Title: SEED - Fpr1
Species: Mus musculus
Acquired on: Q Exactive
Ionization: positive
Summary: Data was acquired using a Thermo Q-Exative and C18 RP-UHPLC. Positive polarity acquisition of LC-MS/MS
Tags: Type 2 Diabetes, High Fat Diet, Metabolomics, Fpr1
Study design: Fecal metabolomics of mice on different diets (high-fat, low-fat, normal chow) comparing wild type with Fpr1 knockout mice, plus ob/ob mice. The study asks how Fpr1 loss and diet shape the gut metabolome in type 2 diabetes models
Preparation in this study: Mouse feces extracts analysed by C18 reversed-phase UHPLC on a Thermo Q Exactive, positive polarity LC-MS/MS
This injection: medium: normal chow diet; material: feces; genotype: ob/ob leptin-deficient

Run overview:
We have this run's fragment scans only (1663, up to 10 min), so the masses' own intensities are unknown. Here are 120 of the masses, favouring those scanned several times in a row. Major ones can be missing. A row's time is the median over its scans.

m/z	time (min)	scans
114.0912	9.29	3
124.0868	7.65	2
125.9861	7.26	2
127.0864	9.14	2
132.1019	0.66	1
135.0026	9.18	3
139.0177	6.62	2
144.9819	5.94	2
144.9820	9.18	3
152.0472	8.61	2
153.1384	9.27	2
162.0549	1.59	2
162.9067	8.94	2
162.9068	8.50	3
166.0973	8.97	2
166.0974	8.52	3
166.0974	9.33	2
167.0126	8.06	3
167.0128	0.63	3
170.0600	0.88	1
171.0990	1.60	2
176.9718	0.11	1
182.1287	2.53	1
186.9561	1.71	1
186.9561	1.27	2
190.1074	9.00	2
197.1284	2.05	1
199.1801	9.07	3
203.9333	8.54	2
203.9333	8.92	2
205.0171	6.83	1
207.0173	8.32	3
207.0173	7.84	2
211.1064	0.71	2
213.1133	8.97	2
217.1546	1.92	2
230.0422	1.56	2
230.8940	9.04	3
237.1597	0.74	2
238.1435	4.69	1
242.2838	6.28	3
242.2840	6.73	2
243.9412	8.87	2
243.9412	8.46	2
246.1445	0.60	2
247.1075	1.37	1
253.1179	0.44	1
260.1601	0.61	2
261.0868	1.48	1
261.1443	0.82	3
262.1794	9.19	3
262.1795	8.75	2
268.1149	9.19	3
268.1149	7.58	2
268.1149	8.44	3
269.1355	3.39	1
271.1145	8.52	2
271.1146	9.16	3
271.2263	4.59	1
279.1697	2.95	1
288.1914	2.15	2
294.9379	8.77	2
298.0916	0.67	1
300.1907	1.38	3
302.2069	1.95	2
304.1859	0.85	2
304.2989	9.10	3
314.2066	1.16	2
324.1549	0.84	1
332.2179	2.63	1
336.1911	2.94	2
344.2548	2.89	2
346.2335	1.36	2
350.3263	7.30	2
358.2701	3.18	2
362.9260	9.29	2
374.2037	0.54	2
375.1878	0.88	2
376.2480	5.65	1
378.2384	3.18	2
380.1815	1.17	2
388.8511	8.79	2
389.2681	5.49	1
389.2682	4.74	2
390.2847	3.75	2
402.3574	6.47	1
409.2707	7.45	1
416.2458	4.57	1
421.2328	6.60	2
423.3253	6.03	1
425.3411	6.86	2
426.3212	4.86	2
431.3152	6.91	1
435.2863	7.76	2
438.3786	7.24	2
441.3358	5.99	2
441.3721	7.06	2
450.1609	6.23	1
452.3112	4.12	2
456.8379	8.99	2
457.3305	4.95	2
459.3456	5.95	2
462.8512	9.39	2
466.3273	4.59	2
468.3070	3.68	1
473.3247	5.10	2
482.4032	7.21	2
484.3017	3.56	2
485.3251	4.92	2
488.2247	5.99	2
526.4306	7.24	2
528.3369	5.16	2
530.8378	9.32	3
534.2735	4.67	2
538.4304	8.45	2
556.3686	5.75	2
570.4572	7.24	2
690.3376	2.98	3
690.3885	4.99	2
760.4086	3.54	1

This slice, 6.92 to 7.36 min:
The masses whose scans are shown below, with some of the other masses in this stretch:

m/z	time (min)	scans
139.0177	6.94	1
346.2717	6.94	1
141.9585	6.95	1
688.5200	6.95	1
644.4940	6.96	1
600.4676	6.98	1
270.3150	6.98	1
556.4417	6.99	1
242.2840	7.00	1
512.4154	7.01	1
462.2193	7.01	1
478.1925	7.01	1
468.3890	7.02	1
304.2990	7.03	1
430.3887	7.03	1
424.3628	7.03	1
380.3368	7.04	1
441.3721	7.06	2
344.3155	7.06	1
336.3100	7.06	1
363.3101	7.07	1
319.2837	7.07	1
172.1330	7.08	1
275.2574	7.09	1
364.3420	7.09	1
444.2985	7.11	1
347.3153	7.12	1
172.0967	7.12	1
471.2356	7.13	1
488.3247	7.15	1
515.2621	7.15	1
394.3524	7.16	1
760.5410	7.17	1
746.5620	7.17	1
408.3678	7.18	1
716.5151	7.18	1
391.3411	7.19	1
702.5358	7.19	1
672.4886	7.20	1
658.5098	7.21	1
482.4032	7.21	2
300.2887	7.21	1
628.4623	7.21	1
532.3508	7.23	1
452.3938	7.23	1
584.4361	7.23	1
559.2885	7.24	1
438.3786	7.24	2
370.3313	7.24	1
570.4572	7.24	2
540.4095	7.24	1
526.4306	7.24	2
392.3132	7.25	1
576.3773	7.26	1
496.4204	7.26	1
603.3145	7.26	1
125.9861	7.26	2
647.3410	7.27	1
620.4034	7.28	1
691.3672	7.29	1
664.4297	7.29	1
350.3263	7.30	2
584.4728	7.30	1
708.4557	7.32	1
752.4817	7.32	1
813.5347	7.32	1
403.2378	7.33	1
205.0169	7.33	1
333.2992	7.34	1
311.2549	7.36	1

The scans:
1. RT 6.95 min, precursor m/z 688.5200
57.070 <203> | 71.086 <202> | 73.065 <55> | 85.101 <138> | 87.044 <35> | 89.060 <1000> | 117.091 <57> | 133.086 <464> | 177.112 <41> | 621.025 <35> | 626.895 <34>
[M+NH4]+ of C34H70O12; a weak lead is CCCCCCCCCCCCOCCOCCOCCOCCOCCOCCOCCOCCOCCOCCOCCO or something close to it. Class: Organooxygen compounds.
Assigned peaks: 177.112 C8H17O4+; 133.086 C6H13O3+; 117.091 C6H13O2+; 89.060 C4H9O2+; 85.101 C6H13+; 73.065 C4H9O+; 71.086 C5H11+; 57.070 C4H9+

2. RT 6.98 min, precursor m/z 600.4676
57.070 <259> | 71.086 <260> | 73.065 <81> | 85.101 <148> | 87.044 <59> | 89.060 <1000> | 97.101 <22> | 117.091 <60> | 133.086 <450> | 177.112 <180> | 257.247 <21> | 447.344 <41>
[M+NH4]+ of Polidocanol (C30H62O10); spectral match. C(COCCOCCOCCO)OCCOCCOCCOCCOCCOCCCCCCCCCCCC Branching and double-bond position are not determined by this spectrum. Belongs to Organic oxygen compounds > Organooxygen compounds.
Assigned peaks: 257.247 C16H33O2+; 177.112 C8H17O4+; 133.086 C6H13O3+; 117.091 C6H13O2+; 89.060 C4H9O2+; 85.101 C6H13+; 73.065 C4H9O+; 71.086 C5H11+; 57.070 C4H9+

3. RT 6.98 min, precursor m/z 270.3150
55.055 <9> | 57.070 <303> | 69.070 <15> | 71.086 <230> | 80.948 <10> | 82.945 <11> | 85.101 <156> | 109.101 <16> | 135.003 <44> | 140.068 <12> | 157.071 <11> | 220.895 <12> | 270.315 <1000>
Ion formula C18H40N+; adduct and structure open. Class: Organonitrogen compounds.
Assigned peaks: 270.315 C18H40N+ (precursor); 85.101 C6H13+; 71.086 C5H11+; 69.070 C5H9+; 57.070 C4H9+

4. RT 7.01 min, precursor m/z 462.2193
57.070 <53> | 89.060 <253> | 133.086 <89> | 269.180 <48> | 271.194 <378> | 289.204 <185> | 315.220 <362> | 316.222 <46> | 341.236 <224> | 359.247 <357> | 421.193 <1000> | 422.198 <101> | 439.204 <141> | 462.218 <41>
Low-mass fragments fit 133.086 C6H13O3+, 89.060 C4H9O2+, 57.070 C4H9+. Often a marker: 89.060 (polyethylene glycol unit); isomers are possible.

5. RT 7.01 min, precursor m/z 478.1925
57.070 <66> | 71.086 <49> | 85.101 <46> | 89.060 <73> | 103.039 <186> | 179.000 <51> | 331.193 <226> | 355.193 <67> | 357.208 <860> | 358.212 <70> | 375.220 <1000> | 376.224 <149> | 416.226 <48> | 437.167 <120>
Low-mass fragments fit 103.039 C4H7O3+, 89.060 C4H9O2+, 57.070 C4H9+.

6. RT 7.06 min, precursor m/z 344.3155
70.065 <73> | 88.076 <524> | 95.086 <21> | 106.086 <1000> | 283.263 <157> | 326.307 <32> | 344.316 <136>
Likely N,N-bis(2-hydroxyethyl)hexadecanamide, CCCCCCCCCCCCCCCC(=O)N(CCO)CCO or a close isomer (C20H41NO3, [M+H]+). Class: Fatty Acyls.
Assigned peaks: 344.316 C20H42NO3+ (precursor); 283.263 C18H35O2+ (C2H7NO lost); 106.086 C4H12NO2+; 88.076 C4H10NO+; 70.065 C4H8N+

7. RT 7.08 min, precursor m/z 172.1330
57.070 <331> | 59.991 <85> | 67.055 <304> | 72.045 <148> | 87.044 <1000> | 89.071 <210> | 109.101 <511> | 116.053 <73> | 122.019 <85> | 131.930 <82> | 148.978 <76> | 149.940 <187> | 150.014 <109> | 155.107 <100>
Ion formula C9H18NO2+; adduct and structure open. Possibly formed in the source.
Assigned peaks: 155.107 C9H15O2+ (NH3 lost); 109.101 C8H13+ (CH5NO2 lost); 87.044 C4H7O2+ (C5H11N lost); 67.055 C5H7+; 57.070 C4H9+

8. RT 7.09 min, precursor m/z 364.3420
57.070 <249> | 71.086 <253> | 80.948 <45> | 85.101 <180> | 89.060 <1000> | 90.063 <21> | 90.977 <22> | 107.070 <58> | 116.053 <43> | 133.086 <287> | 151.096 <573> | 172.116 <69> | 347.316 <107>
[M+NH4]+ of C20H42O4; a weak lead is 2-[2-(2-tetradecoxyethoxy)ethoxy]ethanol, CCCCCCCCCCCCCCOCCOCCOCCO or something close to it. Class: Organooxygen compounds.
Assigned peaks: 347.316 C20H43O4+ (NH3 lost); 151.096 C6H15O4+; 107.070 C4H11O3+; 85.101 C6H13+; 71.086 C5H11+; 57.070 C4H9+

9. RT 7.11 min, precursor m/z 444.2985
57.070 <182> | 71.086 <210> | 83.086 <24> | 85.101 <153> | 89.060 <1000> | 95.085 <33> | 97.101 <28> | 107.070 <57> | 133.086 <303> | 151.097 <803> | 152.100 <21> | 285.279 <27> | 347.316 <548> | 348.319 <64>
Likely 2-[2-(2-tetradecoxyethoxy)ethoxy]ethyl hydrogen sulfate, CCCCCCCCCCCCCCOCCOCCOCCOS(=O)(=O)O or a close isomer (C20H42O7S, [M+NH4]+). Class: Organic sulfuric acids and derivatives.
Assigned peaks: 347.316 C20H43O4+ (H3NO3S lost); 151.097 C6H15O4+; 133.086 C6H13O3+; 107.070 C4H11O3+; 89.060 C4H9O2+; 85.101 C6H13+; 71.086 C5H11+; 57.070 C4H9+

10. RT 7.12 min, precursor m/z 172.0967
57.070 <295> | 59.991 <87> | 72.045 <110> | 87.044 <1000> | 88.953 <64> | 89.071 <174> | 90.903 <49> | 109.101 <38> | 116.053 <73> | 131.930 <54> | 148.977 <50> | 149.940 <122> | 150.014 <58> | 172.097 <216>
Ion formula C8H14NO3+; adduct and structure open.
Assigned peaks: 172.097 C8H14NO3+ (precursor); 87.044 C4H7O2+ (C4H7NO lost); 72.045 C3H6NO+; 57.070 C4H9+

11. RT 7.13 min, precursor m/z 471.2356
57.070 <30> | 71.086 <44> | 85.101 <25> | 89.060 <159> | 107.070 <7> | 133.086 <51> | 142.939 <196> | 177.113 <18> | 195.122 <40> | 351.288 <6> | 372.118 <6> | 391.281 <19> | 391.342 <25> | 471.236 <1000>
Elutes with scan 9, and the two masses fit one molecule, C20H42O7S, as [M+NH4]+ there and [M+2Na-H]+ here. From this scan alone: Low-mass fragments fit 89.060 C4H9O2+, 85.101 C6H13+, 71.086 C5H11+, 57.070 C4H9+. Often a marker: 89.060 (polyethylene glycol unit); isomers are possible.

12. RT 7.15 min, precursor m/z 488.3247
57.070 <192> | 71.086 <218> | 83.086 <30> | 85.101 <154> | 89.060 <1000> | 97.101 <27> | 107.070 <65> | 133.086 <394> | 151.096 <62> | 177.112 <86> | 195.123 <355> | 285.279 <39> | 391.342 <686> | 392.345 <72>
Likely CCCCCCCCCCCCCCOCCOCCOCCOCCOS(=O)(=O)O or a close isomer (C22H46O8S, [M+NH4]+). Class: Organic sulfuric acids and derivatives.
Assigned peaks: 391.342 C22H47O5+ (H3NO3S lost); 195.123 C8H19O5+; 177.112 C8H17O4+; 151.096 C6H15O4+; 133.086 C6H13O3+; 107.070 C4H11O3+; 89.060 C4H9O2+; 85.101 C6H13+; 71.086 C5H11+; 57.070 C4H9+

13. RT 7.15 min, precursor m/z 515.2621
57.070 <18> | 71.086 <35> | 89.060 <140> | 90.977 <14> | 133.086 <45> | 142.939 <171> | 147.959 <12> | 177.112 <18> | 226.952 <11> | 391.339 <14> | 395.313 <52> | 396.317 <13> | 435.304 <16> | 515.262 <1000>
Elutes with scan 12, and together they fit one molecule, C22H46O8S, as [M+NH4]+ there and [M+2Na-H]+ here. Going by this scan only: Low-mass fragments fit 89.060 C4H9O2+, 71.086 C5H11+, 57.070 C4H9+. Often a marker: 89.060 (polyethylene glycol unit); isomers are possible.

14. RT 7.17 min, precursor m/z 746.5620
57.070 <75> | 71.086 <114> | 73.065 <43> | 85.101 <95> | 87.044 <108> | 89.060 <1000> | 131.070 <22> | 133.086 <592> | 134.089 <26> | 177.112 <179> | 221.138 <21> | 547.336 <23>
Best ion formula, uncertain: C37H80NO13+.
Assigned peaks: 177.112 C8H17O4+; 133.086 C6H13O3+; 89.060 C4H9O2+; 87.044 C4H7O2+; 85.101 C6H13+; 73.065 C4H9O+; 71.086 C5H11+; 57.070 C4H9+
Chance of each structure for C37H76O13 [M+NH4]+: CCCCCCCCCCCCCOCCOCCOCCOCCOCCOCCOCCOCCOCCOCCOCCOCCO: 0.16; CCCCCCCCCCCC(C)OCCOCCOCCOCCOCCOCCOCCOCCOCCOCCOCCOCCO (in silico): 0.06; not listed: 0.78

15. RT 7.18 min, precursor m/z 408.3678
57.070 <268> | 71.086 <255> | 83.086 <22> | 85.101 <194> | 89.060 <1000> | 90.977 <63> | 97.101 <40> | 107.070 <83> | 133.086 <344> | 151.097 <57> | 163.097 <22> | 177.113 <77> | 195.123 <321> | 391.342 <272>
[M+NH4]+ of C22H46O5; a weak lead is 2-[2-[2-(2-tetradecoxyethoxy)ethoxy]ethoxy]ethanol, CCCCCCCCCCCCCCOCCOCCOCCOCCO or something close to it. Class: Organooxygen compounds.
Assigned peaks: 391.342 C22H47O5+ (NH3 lost); 195.123 C8H19O5+; 151.097 C6H15O4+; 107.070 C4H11O3+; 97.101 C7H13+; 85.101 C6H13+; 71.086 C5H11+; 57.070 C4H9+

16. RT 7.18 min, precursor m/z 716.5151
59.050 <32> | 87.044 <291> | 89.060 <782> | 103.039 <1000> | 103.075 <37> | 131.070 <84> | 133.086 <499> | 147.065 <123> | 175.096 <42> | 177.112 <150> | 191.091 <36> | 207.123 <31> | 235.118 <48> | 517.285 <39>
[M+NH4]+ of C35H70O13; a weak lead is CCCCCCCCCCCCCOCCOCCOCCOCCOCCOCCOCCOCCOCCOCCOCC(=O)O or something close to it. Class: Carboxylic acids and derivatives.
Assigned peaks: 235.118 C10H19O6+; 177.112 C8H17O4+; 175.096 C8H15O4+; 147.065 C6H11O4+; 133.086 C6H13O3+; 131.070 C6H11O3+; 103.039 C4H7O3+; 89.060 C4H9O2+; 87.044 C4H7O2+

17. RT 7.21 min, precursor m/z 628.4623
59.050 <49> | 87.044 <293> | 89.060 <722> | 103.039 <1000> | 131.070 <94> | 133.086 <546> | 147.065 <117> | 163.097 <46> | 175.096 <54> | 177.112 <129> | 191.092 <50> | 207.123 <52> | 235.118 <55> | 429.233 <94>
[M+NH4]+ of C31H62O11; a weak lead is CCCCCCCCCCCCCOCCOCCOCCOCCOCCOCCOCCOCCOCC(=O)O or something close to it. Class: Carboxylic acids and derivatives.
Assigned peaks: 429.233 C18H37O11+; 235.118 C10H19O6+; 207.123 C9H19O5+; 191.092 C8H15O5+; 177.112 C8H17O4+; 175.096 C8H15O4+; 163.097 C7H15O4+; 147.065 C6H11O4+; 133.086 C6H13O3+; 131.070 C6H11O3+; 103.039 C4H7O3+; 89.060 C4H9O2+; 87.044 C4H7O2+; 59.050 C3H7O+

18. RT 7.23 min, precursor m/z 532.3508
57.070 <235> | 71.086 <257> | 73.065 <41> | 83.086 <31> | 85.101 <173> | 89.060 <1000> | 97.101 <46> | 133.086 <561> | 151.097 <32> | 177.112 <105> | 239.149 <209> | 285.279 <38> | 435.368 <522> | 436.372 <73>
[M+NH4]+ of C24H50O9S; a weak lead is CCCCCCCCCCCCCCOCCOCCOCCOCCOCCOS(=O)(=O)O or something close to it. Class: Organic sulfuric acids and derivatives.
Assigned peaks: 435.368 C24H51O6+ (H3NO3S lost); 239.149 C10H23O6+; 177.112 C8H17O4+; 133.086 C6H13O3+; 97.101 C7H13+; 89.060 C4H9O2+; 85.101 C6H13+; 73.065 C4H9O+; 71.086 C5H11+; 57.070 C4H9+

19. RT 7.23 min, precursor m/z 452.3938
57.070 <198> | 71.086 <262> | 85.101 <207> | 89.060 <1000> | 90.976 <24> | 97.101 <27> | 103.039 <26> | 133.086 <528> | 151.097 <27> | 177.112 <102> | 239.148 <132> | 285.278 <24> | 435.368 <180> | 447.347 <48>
[M+NH4]+ of C24H50O6; a weak lead is CCCCCCCCCCCCCCOCCOCCOCCOCCOCCO or something close to it. Class: Organooxygen compounds.
Assigned peaks: 435.368 C24H51O6+ (NH3 lost); 239.148 C10H23O6+; 85.101 C6H13+; 71.086 C5H11+; 57.070 C4H9+

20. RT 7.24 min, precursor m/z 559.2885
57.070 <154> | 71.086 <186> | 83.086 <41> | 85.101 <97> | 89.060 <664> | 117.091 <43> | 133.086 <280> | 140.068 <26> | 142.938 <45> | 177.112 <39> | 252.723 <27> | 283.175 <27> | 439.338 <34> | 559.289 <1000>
Appears at about the same time as scan 18, and the two masses fit one molecule, C24H50O9S, as [M+NH4]+ there and [M+2Na-H]+ here. From this scan alone: Formula candidates: C31H43O9+ 0.55. If C31H43O9+: fragments: 283.175 C12H27O7+, 117.091 C6H13O2+, 85.101 C6H13+, 83.086 C6H11+, 71.086 C5H11+, 57.070 C4H9+.

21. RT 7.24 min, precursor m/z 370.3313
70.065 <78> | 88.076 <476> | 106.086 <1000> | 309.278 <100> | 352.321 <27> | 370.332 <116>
Tentative: FA 18:1 amide of diethanolamine (C22H43NO3, [M+H]+).
Assigned peaks: 370.332 C22H44NO3+ (precursor); 352.321 C22H42NO2+ (H2O lost); 309.278 C20H37O2+ (C2H7NO lost); 106.086 C4H12NO2+; 88.076 C4H10NO+; 70.065 C4H8N+

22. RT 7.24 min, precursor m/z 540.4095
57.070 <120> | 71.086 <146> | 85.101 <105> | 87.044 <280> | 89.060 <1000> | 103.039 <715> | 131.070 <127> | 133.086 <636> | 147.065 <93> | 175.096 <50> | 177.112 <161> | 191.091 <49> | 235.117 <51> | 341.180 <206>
[M+NH4]+ of C27H54O9; a weak lead is CCCCCCCCCCCCCOCCOCCOCCOCCOCCOCCOCC(=O)O or something close to it. Class: Carboxylic acids and derivatives.
Assigned peaks: 341.180 C14H29O9+; 235.117 C10H19O6+; 191.091 C8H15O5+; 177.112 C8H17O4+; 175.096 C8H15O4+; 147.065 C6H11O4+; 133.086 C6H13O3+; 131.070 C6H11O3+; 103.039 C4H7O3+; 89.060 C4H9O2+; 87.044 C4H7O2+; 85.101 C6H13+; 71.086 C5H11+; 57.070 C4H9+

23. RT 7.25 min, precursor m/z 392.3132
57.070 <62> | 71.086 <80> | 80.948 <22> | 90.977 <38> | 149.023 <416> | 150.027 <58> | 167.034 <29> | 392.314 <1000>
Elutes with scan 21, and the two masses fit one molecule, C22H43NO3, as [M+H]+ there and [M+Na]+ here. The ion is then C22H43NNaO3+.

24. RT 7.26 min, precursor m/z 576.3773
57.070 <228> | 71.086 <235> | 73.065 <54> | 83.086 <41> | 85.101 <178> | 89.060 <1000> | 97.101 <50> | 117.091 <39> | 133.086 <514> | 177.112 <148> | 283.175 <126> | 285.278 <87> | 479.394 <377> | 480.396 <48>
[M+NH4]+ of C26H54O10S; a weak lead is CCCCCCCCCCCCCCOCCOCCOCCOCCOCCOCCOS(=O)(=O)O or something close to it. Class: Organic sulfuric acids and derivatives.
Assigned peaks: 479.394 C26H55O7+ (H3NO3S lost); 285.278 C18H37O2+; 283.175 C12H27O7+; 177.112 C8H17O4+; 133.086 C6H13O3+; 97.101 C7H13+; 89.060 C4H9O2+; 85.101 C6H13+; 83.086 C6H11+; 73.065 C4H9O+; 71.086 C5H11+; 57.070 C4H9+

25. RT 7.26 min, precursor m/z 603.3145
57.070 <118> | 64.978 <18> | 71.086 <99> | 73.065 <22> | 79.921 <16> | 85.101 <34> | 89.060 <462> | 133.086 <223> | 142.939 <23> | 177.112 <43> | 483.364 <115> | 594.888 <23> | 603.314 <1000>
Elutes with scan 24, and together they fit one molecule, C26H54O10S, as [M+NH4]+ there and [M+2Na-H]+ here. From this scan alone: Low-mass fragments fit 89.060 C4H9O2+, 85.101 C6H13+, 71.086 C5H11+, 57.070 C4H9+. Often a marker: 89.060 (polyethylene glycol unit); isomers are possible.

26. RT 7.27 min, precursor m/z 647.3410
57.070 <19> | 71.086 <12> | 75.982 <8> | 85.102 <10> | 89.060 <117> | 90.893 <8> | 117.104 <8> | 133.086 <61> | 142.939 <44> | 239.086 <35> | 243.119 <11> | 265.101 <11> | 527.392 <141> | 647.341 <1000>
Low-mass fragments fit 89.060 C4H9O2+, 71.086 C5H11+, 57.070 C4H9+. Often a marker: 89.060 (polyethylene glycol unit); isomers are possible.

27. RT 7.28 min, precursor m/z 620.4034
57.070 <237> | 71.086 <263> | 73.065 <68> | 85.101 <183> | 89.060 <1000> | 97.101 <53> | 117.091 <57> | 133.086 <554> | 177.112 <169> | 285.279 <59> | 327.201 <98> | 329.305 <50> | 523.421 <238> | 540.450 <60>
Likely CCCCCCCCCCCCCCOCCOCCOCCOCCOCCOCCOCCOS(=O)(=O)O or a close isomer (C28H58O11S, [M+NH4]+). Class: Organic sulfuric acids and derivatives.
Assigned peaks: 523.421 C28H59O8+ (H3NO3S lost); 329.305 C20H41O3+; 327.201 C14H31O8+; 285.279 C18H37O2+; 177.112 C8H17O4+; 133.086 C6H13O3+; 117.091 C6H13O2+; 97.101 C7H13+; 89.060 C4H9O2+; 85.101 C6H13+; 73.065 C4H9O+; 71.086 C5H11+; 57.070 C4H9+

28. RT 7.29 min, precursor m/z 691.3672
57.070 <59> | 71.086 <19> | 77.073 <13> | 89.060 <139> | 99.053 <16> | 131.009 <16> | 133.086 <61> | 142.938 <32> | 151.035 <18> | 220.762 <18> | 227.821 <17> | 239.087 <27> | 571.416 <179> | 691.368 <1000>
Low-mass fragments fit 89.060 C4H9O2+, 71.086 C5H11+, 57.070 C4H9+. Often a marker: 89.060 (polyethylene glycol unit); isomers are possible.

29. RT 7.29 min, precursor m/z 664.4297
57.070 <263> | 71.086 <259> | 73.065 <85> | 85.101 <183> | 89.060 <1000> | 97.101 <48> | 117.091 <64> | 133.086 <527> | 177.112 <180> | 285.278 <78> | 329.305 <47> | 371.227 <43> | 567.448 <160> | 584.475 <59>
Best ion formula, uncertain: C30H66NO12S+.
Assigned peaks: 567.448 C30H63O9+ (H3NO3S lost); 371.227 C16H35O9+; 329.305 C20H41O3+; 285.278 C18H37O2+; 177.112 C8H17O4+; 133.086 C6H13O3+; 117.091 C6H13O2+; 97.101 C7H13+; 89.060 C4H9O2+; 85.101 C6H13+; 73.065 C4H9O+; 71.086 C5H11+; 57.070 C4H9+
Chance of each structure for C30H62O12S [M+NH4]+: CCCCCCCCCCCCCCOCCOCCOCCOCCOCCOCCOCCOCCOS(=O)(=O)O: 0.45; not listed: 0.55

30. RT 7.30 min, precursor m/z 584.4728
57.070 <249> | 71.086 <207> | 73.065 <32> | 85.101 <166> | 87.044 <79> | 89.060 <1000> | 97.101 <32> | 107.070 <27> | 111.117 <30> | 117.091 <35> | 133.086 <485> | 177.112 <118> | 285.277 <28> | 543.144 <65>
[M+NH4]+ of C30H62O9; a weak lead is CCCCCCCCCCCCCCOCCOCCOCCOCCOCCOCCOCCOCCO or something close to it. Class: Organooxygen compounds.
Assigned peaks: 177.112 C8H17O4+; 133.086 C6H13O3+; 89.060 C4H9O2+; 87.044 C4H7O2+; 85.101 C6H13+; 71.086 C5H11+; 57.070 C4H9+

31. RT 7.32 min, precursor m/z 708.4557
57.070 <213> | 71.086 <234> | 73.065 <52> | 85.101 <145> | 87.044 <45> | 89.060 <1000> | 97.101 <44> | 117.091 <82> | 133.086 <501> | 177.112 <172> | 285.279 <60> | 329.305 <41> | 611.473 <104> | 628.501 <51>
[M+NH4]+ of C32H66O13S; a weak lead is CCCCCCCCCCCCCCOCCOCCOCCOCCOCCOCCOCCOCCOCCOS(=O)(=O)O or something close to it. Class: Organic sulfuric acids and derivatives.
Assigned peaks: 611.473 C32H67O10+ (H3NO3S lost); 329.305 C20H41O3+; 285.279 C18H37O2+; 177.112 C8H17O4+; 133.086 C6H13O3+; 117.091 C6H13O2+; 97.101 C7H13+; 89.060 C4H9O2+; 87.044 C4H7O2+; 85.101 C6H13+; 73.065 C4H9O+; 71.086 C5H11+; 57.070 C4H9+

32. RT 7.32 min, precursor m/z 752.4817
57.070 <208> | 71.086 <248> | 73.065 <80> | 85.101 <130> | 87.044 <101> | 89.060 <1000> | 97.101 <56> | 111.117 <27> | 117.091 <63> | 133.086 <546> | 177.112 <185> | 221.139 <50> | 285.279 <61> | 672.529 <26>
[M+NH4]+ of C34H70O14S; a weak lead is CCCCCCCCCCCCCCOCCOCCOCCOCCOCCOCCOCCOCCOCCOCCOS(=O)(=O)O or something close to it. Class: Organic sulfuric acids and derivatives.
Assigned peaks: 285.279 C18H37O2+; 177.112 C8H17O4+; 133.086 C6H13O3+; 117.091 C6H13O2+; 97.101 C7H13+; 89.060 C4H9O2+; 87.044 C4H7O2+; 85.101 C6H13+; 73.065 C4H9O+; 71.086 C5H11+; 57.070 C4H9+

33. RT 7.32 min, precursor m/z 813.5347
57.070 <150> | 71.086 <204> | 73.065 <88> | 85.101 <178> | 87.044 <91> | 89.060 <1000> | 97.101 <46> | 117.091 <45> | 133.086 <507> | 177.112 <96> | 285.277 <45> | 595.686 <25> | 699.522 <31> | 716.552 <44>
Low-mass fragments fit 133.086 C6H13O3+, 89.060 C4H9O2+, 87.044 C4H7O2+, 85.101 C6H13+, 73.065 C4H9O+, 71.086 C5H11+, 57.070 C4H9+. Often a marker: 133.086 (polyethylene glycol unit), 89.060 (polyethylene glycol unit); isomers are possible.

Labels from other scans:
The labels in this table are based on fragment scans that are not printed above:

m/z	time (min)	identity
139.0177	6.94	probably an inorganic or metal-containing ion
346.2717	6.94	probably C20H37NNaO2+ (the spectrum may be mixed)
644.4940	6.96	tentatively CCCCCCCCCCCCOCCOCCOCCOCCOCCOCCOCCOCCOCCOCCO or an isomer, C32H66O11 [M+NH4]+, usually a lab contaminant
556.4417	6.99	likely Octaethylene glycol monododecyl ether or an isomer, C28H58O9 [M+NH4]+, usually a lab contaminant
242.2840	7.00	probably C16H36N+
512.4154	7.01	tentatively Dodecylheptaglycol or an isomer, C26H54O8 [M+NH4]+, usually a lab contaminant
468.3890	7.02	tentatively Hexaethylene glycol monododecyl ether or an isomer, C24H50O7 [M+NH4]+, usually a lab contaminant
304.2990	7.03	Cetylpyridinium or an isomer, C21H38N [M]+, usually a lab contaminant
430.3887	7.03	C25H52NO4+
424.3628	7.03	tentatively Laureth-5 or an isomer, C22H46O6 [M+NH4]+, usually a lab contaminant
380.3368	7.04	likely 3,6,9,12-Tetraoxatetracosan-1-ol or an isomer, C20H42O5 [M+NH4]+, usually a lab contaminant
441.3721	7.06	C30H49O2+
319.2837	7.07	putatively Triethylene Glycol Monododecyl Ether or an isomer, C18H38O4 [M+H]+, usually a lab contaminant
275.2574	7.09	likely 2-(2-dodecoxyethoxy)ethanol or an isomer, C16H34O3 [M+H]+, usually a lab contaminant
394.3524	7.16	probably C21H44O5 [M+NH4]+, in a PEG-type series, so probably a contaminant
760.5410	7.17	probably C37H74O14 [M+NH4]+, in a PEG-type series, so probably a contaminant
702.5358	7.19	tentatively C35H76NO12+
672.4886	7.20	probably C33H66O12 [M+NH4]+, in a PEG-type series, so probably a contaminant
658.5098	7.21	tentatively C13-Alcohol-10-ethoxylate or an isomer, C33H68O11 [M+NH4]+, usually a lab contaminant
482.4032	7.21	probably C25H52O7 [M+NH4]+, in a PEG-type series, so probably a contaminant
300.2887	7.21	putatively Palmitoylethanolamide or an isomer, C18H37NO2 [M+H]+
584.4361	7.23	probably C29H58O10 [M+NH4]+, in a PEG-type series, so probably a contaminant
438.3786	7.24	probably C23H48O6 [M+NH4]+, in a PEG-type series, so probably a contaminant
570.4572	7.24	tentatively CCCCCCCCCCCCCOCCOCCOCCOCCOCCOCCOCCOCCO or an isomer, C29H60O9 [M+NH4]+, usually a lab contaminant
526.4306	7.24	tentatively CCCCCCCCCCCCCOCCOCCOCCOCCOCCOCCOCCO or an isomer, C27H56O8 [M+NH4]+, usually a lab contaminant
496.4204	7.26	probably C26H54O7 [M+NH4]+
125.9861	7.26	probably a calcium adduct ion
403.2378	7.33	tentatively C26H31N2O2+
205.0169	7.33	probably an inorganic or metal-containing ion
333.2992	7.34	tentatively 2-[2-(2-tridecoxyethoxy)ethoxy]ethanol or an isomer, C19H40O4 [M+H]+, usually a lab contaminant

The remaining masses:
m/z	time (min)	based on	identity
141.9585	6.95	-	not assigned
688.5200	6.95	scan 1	tentatively CCCCCCCCCCCCOCCOCCOCCOCCOCCOCCOCCOCCOCCOCCOCCO or an isomer, C34H70O12 [M+NH4]+, usually a lab contaminant
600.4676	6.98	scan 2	putatively Polidocanol or an isomer, C30H62O10 [M+NH4]+, usually a lab contaminant
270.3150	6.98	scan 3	C18H40N+
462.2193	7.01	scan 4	not assigned
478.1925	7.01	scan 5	not assigned
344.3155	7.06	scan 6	likely N,N-bis(2-hydroxyethyl)hexadecanamide or an isomer, C20H41NO3 [M+H]+, usually a lab contaminant
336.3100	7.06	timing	probably [M+NH4]+ of the molecule that gives 319.2837 (putatively Triethylene Glycol Monododecyl Ether or an isomer), usually a lab contaminant
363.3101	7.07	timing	probably [M+H]+ of the molecule that gives 380.3368 (likely 3,6,9,12-Tetraoxatetracosan-1-ol or an isomer), usually a lab contaminant
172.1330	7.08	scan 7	C9H18NO2+
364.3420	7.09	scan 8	tentatively 2-[2-(2-tetradecoxyethoxy)ethoxy]ethanol or an isomer, C20H42O4 [M+NH4]+, usually a lab contaminant
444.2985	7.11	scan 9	likely 2-[2-(2-tetradecoxyethoxy)ethoxy]ethyl hydrogen sulfate or an isomer, C20H42O7S [M+NH4]+, usually a lab contaminant
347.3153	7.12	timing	probably [M+H]+ of the molecule that gives 364.3420 (tentatively 2-[2-(2-tetradecoxyethoxy)ethoxy]ethanol or an isomer), usually a lab contaminant
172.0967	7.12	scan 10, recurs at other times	C8H14NO3+ (perhaps background, or a peak's tail)
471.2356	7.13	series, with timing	probably [M+2Na-H]+ of the molecule that gives 444.2985 (C20H42O7S), usually a lab contaminant
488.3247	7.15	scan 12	likely CCCCCCCCCCCCCCOCCOCCOCCOCCOS(=O)(=O)O or an isomer, C22H46O8S [M+NH4]+, usually a lab contaminant
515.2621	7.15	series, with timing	probably [M+2Na-H]+ of the molecule that gives 488.3247 (likely CCCCCCCCCCCCCCOCCOCCOCCOCCOS(=O)(=O)O or an isomer), usually a lab contaminant
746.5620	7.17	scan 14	tentatively C37H80NO13+
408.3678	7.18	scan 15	tentatively 2-[2-[2-(2-tetradecoxyethoxy)ethoxy]ethoxy]ethanol or an isomer, C22H46O5 [M+NH4]+, usually a lab contaminant
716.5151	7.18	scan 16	tentatively CCCCCCCCCCCCCOCCOCCOCCOCCOCCOCCOCCOCCOCCOCCOCC(=O)O or an isomer, C35H70O13 [M+NH4]+, usually a lab contaminant
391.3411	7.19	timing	probably [M+H]+ of the molecule that gives 408.3678 (C22H46O5), usually a lab contaminant
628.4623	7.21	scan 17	tentatively CCCCCCCCCCCCCOCCOCCOCCOCCOCCOCCOCCOCCOCC(=O)O or an isomer, C31H62O11 [M+NH4]+, usually a lab contaminant
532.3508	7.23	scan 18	tentatively CCCCCCCCCCCCCCOCCOCCOCCOCCOCCOS(=O)(=O)O or an isomer, C24H50O9S [M+NH4]+, usually a lab contaminant
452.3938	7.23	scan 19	tentatively CCCCCCCCCCCCCCOCCOCCOCCOCCOCCO or an isomer, C24H50O6 [M+NH4]+, usually a lab contaminant
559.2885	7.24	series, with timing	probably [M+2Na-H]+ of the molecule that gives 532.3508 (tentatively CCCCCCCCCCCCCCOCCOCCOCCOCCOCCOS(=O)(=O)O or an isomer), usually a lab contaminant
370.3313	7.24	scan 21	tentatively FA 18:1 amide of diethanolamine or an isomer, C22H43NO3 [M+H]+, usually a lab contaminant
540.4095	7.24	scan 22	tentatively CCCCCCCCCCCCCOCCOCCOCCOCCOCCOCCOCC(=O)O or an isomer, C27H54O9 [M+NH4]+, usually a lab contaminant
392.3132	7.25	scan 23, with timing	probably [M+Na]+ of the molecule that gives 370.3313 (tentatively FA 18:1 amide of diethanolamine or an isomer), usually a lab contaminant
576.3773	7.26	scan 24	tentatively CCCCCCCCCCCCCCOCCOCCOCCOCCOCCOCCOS(=O)(=O)O or an isomer, C26H54O10S [M+NH4]+, usually a lab contaminant
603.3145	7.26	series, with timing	probably [M+2Na-H]+ of the molecule that gives 576.3773 (tentatively CCCCCCCCCCCCCCOCCOCCOCCOCCOCCOCCOS(=O)(=O)O or an isomer), usually a lab contaminant
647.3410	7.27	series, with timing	probably [M+2Na-H]+ of the molecule that gives 620.4034 (C28H58O11S), usually a lab contaminant
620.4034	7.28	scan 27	likely CCCCCCCCCCCCCCOCCOCCOCCOCCOCCOCCOCCOS(=O)(=O)O or an isomer, C28H58O11S [M+NH4]+, usually a lab contaminant
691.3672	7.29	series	probably an ethoxylated polymer, in a series with steps of C2H4O
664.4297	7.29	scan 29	tentatively C30H66NO12S+, in a PEG-type series, so probably a contaminant
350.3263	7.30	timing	probably [M+NH4]+ of the molecule that gives 333.2992 (tentatively 2-[2-(2-tridecoxyethoxy)ethoxy]ethanol or an isomer), usually a lab contaminant
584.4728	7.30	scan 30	tentatively CCCCCCCCCCCCCCOCCOCCOCCOCCOCCOCCOCCOCCO or an isomer, C30H62O9 [M+NH4]+, usually a lab contaminant
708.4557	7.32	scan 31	tentatively CCCCCCCCCCCCCCOCCOCCOCCOCCOCCOCCOCCOCCOCCOS(=O)(=O)O or an isomer, C32H66O13S [M+NH4]+, usually a lab contaminant
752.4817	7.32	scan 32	tentatively CCCCCCCCCCCCCCOCCOCCOCCOCCOCCOCCOCCOCCOCCOCCOS(=O)(=O)O or an isomer, C34H70O14S [M+NH4]+, usually a lab contaminant
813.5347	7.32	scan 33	not assigned
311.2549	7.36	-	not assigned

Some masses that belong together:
- At 7.04 min, 2 masses probably come from one molecule, likely 3,6,9,12-Tetraoxatetracosan-1-ol or an isomer (C20H42O5), usually a lab contaminant: 380.3368 [M+NH4]+ and 363.3101 [M+H]+.
- At 7.07 min, 2 masses probably come from one molecule, putatively Triethylene Glycol Monododecyl Ether or an isomer (C18H38O4), usually a lab contaminant: 319.2837 [M+H]+ and 336.3100 [M+NH4]+.
- At 7.09 min, 2 masses probably come from one molecule, tentatively 2-[2-(2-tetradecoxyethoxy)ethoxy]ethanol or an isomer (C20H42O4), usually a lab contaminant: 364.3420 [M+NH4]+ and 347.3153 [M+H]+.
- At 7.11 min, 2 masses probably come from one molecule, likely 2-[2-(2-tetradecoxyethoxy)ethoxy]ethyl hydrogen sulfate or an isomer (C20H42O7S), usually a lab contaminant: 444.2985 [M+NH4]+ and 471.2356 [M+2Na-H]+.
- At 7.15 min, 2 masses probably come from one molecule, likely CCCCCCCCCCCCCCOCCOCCOCCOCCOS(=O)(=O)O or an isomer (C22H46O8S), usually a lab contaminant: 488.3247 [M+NH4]+ and 515.2621 [M+2Na-H]+.
- At 7.18 min, 2 masses probably come from one molecule, tentatively 2-[2-[2-(2-tetradecoxyethoxy)ethoxy]ethoxy]ethanol or an isomer (C22H46O5), usually a lab contaminant: 408.3678 [M+NH4]+ and 391.3411 [M+H]+.
- At 7.23 min, 2 masses probably come from one molecule, tentatively CCCCCCCCCCCCCCOCCOCCOCCOCCOCCOS(=O)(=O)O or an isomer (C24H50O9S), usually a lab contaminant: 532.3508 [M+NH4]+ and 559.2885 [M+2Na-H]+.
- At 7.24 min, 2 masses probably come from one molecule, tentatively FA 18:1 amide of diethanolamine or an isomer (C22H43NO3), usually a lab contaminant: 370.3313 [M+H]+ and 392.3132 [M+Na]+.
- At 7.26 min, 2 masses probably come from one molecule, tentatively CCCCCCCCCCCCCCOCCOCCOCCOCCOCCOCCOS(=O)(=O)O or an isomer (C26H54O10S), usually a lab contaminant: 576.3773 [M+NH4]+ and 603.3145 [M+2Na-H]+.
- At 7.28 min, 2 masses probably come from one molecule, likely CCCCCCCCCCCCCCOCCOCCOCCOCCOCCOCCOCCOS(=O)(=O)O or an isomer (C28H58O11S), usually a lab contaminant: 620.4034 [M+NH4]+ and 647.3410 [M+2Na-H]+.
- At 7.34 min, 2 masses probably come from one molecule, tentatively 2-[2-(2-tridecoxyethoxy)ethoxy]ethanol or an isomer (C19H40O4), usually a lab contaminant: 333.2992 [M+H]+ and 350.3263 [M+NH4]+.